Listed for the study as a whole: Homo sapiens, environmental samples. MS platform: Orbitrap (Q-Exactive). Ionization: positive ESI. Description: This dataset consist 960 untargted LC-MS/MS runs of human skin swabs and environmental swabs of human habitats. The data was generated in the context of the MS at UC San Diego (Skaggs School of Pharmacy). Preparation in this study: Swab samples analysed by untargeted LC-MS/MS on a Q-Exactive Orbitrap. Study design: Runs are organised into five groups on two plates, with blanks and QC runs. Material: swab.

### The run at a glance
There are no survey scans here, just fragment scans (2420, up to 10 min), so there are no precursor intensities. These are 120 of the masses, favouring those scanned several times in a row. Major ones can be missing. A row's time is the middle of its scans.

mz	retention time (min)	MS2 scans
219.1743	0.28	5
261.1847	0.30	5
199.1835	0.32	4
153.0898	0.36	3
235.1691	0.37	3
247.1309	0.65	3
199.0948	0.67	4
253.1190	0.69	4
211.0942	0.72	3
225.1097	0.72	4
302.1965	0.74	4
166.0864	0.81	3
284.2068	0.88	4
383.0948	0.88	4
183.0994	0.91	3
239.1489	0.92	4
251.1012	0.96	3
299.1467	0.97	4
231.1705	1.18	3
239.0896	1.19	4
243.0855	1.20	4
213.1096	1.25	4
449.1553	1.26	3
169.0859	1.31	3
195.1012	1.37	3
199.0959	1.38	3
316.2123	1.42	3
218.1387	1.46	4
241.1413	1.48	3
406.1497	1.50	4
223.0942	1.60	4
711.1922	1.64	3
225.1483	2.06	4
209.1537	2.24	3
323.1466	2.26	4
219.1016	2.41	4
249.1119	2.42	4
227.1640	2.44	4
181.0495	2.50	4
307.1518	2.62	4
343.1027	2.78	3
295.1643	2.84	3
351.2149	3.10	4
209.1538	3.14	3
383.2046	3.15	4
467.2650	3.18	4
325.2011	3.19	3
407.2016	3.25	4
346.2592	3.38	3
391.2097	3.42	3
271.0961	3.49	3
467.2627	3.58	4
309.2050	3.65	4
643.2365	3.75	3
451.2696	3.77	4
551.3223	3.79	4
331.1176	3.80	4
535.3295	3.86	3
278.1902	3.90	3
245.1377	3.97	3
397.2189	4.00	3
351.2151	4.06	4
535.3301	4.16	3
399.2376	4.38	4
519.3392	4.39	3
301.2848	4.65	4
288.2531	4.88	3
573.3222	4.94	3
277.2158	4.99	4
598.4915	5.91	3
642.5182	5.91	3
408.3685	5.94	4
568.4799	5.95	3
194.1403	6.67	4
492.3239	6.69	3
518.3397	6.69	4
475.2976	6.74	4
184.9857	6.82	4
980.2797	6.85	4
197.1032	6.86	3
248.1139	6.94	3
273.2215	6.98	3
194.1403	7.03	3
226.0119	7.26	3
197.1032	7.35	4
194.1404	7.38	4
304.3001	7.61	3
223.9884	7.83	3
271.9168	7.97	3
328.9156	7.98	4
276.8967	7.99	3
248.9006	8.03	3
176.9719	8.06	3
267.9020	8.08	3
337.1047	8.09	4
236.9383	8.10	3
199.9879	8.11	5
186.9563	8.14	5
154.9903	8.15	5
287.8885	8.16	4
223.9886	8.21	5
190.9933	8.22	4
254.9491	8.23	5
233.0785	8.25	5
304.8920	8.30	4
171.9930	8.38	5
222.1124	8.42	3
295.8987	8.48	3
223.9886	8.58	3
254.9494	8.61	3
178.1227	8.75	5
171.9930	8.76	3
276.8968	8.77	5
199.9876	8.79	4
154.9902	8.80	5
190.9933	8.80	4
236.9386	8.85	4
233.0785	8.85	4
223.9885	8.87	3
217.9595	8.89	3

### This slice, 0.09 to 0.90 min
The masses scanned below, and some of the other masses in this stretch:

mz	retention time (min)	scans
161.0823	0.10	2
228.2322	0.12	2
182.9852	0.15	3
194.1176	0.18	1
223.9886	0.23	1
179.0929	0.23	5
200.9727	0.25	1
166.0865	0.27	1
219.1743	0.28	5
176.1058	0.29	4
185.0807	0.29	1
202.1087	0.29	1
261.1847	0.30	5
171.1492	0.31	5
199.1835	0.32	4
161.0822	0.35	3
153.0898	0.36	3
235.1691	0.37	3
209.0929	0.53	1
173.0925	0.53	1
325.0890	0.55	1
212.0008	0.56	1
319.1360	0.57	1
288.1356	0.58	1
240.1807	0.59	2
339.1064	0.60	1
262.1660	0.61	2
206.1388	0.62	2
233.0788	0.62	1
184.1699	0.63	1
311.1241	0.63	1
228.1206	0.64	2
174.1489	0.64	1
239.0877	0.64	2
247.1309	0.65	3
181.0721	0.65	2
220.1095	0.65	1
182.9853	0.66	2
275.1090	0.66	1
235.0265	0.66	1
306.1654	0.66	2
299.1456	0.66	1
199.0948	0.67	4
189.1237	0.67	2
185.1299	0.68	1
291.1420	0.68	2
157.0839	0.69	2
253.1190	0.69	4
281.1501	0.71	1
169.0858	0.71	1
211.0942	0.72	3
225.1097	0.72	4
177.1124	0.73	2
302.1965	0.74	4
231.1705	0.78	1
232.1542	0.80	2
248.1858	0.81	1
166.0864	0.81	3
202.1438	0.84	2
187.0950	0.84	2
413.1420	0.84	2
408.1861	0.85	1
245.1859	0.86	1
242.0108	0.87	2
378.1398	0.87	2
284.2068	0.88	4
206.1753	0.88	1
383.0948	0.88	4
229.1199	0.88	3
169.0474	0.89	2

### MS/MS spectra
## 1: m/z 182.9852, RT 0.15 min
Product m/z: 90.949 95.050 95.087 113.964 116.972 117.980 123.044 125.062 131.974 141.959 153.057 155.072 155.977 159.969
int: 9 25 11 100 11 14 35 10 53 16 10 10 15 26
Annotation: Reads as iron adduct ion (FeC5H7N2O2+).

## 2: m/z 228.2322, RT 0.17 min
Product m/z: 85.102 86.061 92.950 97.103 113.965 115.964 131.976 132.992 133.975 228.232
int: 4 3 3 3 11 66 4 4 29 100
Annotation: The ion is C14H30NO+. A better scan would help confirm this. Some main peaks are unassigned, so the spectrum may be mixed.

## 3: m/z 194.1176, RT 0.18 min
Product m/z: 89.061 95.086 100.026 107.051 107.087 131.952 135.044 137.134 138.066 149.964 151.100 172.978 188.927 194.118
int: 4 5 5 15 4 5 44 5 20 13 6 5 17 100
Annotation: Ion C11H16NO2+, likely [M+H]+ of C11H15NO2; structure open.

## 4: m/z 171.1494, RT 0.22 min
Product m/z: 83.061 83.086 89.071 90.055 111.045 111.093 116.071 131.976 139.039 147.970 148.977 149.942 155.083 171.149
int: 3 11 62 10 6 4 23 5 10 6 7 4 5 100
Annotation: Assigned product ions: 89.071 C3H9N2O+, 83.086 C6H11+, 83.061 C4H7N2+. Ion C9H19N2O+, likely [M+H]+ of C9H18N2O; structure open.

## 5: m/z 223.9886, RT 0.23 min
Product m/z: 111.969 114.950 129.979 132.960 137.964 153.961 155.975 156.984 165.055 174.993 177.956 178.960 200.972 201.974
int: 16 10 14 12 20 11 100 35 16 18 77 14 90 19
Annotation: Reads as inorganic or metal-containing ion.

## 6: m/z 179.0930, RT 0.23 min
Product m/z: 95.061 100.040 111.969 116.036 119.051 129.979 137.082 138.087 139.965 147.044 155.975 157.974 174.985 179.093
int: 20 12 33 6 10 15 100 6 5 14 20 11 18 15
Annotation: Tentative composition C8H11N4O+.

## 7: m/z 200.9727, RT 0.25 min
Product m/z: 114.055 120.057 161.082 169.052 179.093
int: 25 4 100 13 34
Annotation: Reads as inorganic or metal-containing ion. A better scan would help confirm this.

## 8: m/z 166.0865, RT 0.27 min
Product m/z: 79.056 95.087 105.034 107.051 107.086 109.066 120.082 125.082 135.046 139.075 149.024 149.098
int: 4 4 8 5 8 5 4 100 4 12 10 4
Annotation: Tentative composition C9H12NO2+.

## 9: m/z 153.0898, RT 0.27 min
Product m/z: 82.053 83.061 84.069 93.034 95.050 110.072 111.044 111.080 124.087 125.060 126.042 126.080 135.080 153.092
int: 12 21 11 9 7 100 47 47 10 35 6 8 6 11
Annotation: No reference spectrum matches. No formula scored well. Neutral losses: C2H2O to 111.080. By mass alone: 125.060 C7H9O2+, 124.087 C6H10N3+, 111.044 C6H7O2+, 110.072 C5H8N3+, 83.061 C4H7N2+.

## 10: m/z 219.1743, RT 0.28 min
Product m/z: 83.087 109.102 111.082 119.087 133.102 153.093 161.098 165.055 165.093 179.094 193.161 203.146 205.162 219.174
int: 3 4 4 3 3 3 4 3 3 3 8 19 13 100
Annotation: Tentative composition C15H23O+.

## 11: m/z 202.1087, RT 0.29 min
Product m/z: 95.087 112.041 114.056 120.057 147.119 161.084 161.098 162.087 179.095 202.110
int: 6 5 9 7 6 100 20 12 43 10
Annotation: Tentative composition C10H12N5+. A better scan would help confirm this. Some main peaks are unassigned, so the spectrum may be mixed.

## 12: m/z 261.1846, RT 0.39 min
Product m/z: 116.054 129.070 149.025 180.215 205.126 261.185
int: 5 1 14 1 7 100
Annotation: Tentative composition C17H25O2+. A better scan would help confirm this.

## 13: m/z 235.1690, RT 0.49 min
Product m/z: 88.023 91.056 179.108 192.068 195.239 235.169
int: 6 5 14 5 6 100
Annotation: The ion is C15H23O2+. A better scan would help confirm this.

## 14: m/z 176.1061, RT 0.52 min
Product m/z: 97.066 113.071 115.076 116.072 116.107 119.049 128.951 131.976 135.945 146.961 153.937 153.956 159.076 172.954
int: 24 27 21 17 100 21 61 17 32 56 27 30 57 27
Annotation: Tentative composition C11H14NO+. A better scan would help confirm this. Some main peaks are unassigned, so the spectrum may be mixed.

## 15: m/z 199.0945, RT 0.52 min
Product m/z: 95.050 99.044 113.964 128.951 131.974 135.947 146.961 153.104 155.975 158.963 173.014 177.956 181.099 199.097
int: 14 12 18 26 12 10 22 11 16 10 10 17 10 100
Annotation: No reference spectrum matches. No formula scored well.

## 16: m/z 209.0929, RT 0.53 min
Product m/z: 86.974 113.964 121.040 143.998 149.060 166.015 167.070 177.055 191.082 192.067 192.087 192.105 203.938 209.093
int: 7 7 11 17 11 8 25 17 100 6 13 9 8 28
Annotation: Tentative composition C10H13N2O3+. A better scan would help confirm this.

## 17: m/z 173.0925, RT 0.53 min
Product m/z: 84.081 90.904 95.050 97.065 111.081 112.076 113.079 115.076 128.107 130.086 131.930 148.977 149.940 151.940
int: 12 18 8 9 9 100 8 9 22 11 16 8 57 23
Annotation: Ion C7H13N2O3+, likely [M+H]+ of C7H12N2O3; structure open.

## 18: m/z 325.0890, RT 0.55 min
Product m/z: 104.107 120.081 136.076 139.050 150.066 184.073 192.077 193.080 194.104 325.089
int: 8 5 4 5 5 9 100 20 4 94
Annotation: Tentative composition C13H18NaO8+. A better scan would help confirm this.

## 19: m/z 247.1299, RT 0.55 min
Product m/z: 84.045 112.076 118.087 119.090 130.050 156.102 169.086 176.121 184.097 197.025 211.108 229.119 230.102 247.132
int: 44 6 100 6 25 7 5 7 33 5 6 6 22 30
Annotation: Assigned product ions: 118.087 C5H12NO2+, 84.045 C4H6NO+. Formula only (level 4): C10H18N2O5, [M+H]+.

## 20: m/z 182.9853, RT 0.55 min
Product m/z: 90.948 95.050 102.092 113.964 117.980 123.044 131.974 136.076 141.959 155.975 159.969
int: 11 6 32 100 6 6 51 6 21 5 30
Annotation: Reads as iron adduct ion (FeC5H7N2O2+).

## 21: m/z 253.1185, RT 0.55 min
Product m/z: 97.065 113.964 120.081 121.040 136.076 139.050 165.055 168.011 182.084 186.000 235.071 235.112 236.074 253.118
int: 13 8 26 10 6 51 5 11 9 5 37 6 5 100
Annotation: Ion C12H17N2O4+, likely [M+H]+ of C12H16N2O4; structure open. A better scan would help confirm this.

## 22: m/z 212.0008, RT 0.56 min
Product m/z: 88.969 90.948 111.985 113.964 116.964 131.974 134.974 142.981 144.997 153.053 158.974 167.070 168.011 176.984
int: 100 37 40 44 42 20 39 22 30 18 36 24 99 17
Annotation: Reads as iron adduct ion (FeC7H10NO3+).

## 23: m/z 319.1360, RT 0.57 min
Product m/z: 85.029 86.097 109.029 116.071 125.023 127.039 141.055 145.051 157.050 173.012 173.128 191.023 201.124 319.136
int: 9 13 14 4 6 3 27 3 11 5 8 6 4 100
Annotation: Reads as magnesium adduct ion (MgC14H24O5Na+).

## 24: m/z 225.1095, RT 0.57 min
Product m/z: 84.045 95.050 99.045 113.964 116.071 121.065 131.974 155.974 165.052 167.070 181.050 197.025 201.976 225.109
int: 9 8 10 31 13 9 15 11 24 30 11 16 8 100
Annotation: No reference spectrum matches. No formula scored well. By mass alone: 116.071 C5H10NO2+, 99.045 C5H7O2+.

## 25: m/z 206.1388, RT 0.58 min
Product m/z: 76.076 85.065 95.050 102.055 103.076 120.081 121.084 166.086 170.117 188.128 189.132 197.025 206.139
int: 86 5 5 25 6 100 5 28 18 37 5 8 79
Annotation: Likely Dexpanthenol, CC(C)(CO)C(O)C(=O)NCCCO (C9H19NO4, [M+H]+).
Ranked candidates for C9H19NO4 [M+H]+: Dexpanthenol, CC(C)(CO)C(O)C(=O)NCCCO 0.74; other 0.26

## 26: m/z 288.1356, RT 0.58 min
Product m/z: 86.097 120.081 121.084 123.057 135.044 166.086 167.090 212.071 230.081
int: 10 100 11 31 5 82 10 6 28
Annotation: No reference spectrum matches. No formula scored well. By mass alone: 120.081 C8H10N+, 86.097 C5H12N+.

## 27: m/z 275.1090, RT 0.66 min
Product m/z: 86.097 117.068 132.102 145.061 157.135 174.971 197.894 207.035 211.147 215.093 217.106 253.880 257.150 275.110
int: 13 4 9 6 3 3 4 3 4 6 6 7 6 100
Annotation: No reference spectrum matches. No formula scored well.

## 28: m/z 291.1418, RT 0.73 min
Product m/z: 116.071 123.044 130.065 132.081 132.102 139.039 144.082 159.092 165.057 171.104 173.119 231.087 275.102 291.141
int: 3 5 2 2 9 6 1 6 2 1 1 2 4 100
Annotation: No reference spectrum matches. No formula scored well. By mass alone: 132.102 C6H14NO2+, 132.081 C9H10N+, 123.044 C7H7O2+, 116.071 C5H10NO2+.

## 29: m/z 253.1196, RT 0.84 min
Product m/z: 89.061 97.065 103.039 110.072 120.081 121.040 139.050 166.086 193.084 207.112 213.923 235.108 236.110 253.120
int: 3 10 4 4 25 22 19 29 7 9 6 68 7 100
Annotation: Peaks explained: 235.108 C12H15N2O3+, 166.086 C9H12NO2+, 139.050 C6H7N2O2+, 121.040 C6H5N2O+, 120.081 C8H10N+, 97.065 C6H9O+. Ion C12H17N2O4+, likely [M+H]+ of C12H16N2O4; structure open.

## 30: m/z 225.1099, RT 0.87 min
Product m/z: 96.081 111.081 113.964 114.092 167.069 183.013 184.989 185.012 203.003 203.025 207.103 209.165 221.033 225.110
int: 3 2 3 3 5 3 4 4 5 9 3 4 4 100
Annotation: Assigned product ions: 167.069 C7H12NaO3+, 111.081 C7H11O+. Tentative composition C10H18NaO4+.

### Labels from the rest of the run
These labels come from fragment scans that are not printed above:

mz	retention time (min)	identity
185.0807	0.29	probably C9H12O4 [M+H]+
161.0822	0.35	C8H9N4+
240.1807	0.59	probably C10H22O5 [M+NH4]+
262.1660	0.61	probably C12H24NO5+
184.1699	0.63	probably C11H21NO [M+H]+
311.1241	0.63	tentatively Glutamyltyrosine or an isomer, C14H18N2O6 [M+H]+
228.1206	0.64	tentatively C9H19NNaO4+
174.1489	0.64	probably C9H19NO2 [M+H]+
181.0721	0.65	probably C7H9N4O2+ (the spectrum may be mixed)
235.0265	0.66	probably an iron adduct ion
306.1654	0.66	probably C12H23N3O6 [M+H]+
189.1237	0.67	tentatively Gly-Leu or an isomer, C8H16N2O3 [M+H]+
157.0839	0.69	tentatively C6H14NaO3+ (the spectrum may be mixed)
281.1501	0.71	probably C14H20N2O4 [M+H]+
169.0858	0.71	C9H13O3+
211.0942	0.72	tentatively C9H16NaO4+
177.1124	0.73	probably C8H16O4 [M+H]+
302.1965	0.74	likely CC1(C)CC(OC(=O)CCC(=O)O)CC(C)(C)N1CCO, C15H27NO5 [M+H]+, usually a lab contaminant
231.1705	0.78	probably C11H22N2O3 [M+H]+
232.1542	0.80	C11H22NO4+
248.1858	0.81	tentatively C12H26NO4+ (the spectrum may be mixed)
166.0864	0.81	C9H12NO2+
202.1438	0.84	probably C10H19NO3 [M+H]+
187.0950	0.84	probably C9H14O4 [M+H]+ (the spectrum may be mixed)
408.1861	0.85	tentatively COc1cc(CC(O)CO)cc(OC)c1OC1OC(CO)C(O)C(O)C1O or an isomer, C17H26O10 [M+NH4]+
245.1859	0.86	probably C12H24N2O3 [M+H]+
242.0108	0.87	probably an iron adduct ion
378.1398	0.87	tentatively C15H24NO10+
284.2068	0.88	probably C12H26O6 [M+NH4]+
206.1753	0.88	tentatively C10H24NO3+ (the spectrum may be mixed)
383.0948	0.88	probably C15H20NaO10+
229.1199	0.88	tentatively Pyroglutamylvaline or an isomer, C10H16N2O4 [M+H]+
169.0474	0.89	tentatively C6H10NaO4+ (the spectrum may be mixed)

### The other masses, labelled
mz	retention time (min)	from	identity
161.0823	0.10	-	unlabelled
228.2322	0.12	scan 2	probably C14H30NO+ (the spectrum may be mixed)
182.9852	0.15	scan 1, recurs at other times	probably an iron adduct ion (perhaps background, or a peak's tail)
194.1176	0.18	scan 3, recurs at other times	probably C11H15NO2 [M+H]+ (perhaps background, or a peak's tail)
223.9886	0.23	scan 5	probably an inorganic or metal-containing ion
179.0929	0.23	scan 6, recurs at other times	tentatively C8H11N4O+ (perhaps background, or a peak's tail)
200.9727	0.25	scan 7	probably an inorganic or metal-containing ion
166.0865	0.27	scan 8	tentatively C9H12NO2+
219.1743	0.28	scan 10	tentatively C15H23O+
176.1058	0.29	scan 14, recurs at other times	tentatively C11H14NO+ (the spectrum may be mixed) (perhaps background, or a peak's tail)
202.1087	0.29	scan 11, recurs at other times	tentatively C10H12N5+ (the spectrum may be mixed) (perhaps background, or a peak's tail)
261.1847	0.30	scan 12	tentatively C17H25O2+
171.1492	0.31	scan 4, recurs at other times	probably C9H18N2O [M+H]+ (perhaps background, or a peak's tail)
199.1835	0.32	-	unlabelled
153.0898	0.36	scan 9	unlabelled
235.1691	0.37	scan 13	probably C15H23O2+
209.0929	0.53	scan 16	tentatively C10H13N2O3+
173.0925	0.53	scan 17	probably C7H12N2O3 [M+H]+
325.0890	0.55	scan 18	tentatively C13H18NaO8+
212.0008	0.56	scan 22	probably an iron adduct ion
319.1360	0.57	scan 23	probably a magnesium adduct ion
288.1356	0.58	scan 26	unlabelled
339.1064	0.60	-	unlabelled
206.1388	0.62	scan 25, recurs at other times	likely Dexpanthenol, C9H19NO4 [M+H]+ (perhaps background, or a peak's tail)
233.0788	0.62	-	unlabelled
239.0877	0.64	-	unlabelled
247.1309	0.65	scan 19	probably C10H18N2O5 [M+H]+
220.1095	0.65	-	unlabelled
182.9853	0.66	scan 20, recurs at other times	probably an iron adduct ion (perhaps background, or a peak's tail)
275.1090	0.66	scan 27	unlabelled
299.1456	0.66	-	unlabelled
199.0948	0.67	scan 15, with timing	probably [M+Na]+ of the molecule that gives 177.1124 (C8H16O4)
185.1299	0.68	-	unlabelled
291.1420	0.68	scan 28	unlabelled
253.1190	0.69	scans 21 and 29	probably C12H16N2O4 [M+H]+
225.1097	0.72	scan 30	tentatively C10H18NaO4+
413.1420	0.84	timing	probably [M+Na]+ of the molecule that gives 408.1861 (tentatively COc1cc(CC(O)CO)cc(OC)c1OC1OC(CO)C(O)C(O)C1O or an isomer)

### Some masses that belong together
- At 0.73 min, 2 masses probably come from one molecule, C8H16O4: 177.1124 [M+H]+ and 199.0948 [M+Na]+.
- At 0.85 min, 2 masses probably come from one molecule, tentatively COc1cc(CC(O)CO)cc(OC)c1OC1OC(CO)C(O)C(O)C1O or an isomer (C17H26O10): 408.1861 [M+NH4]+ and 413.1420 [M+Na]+.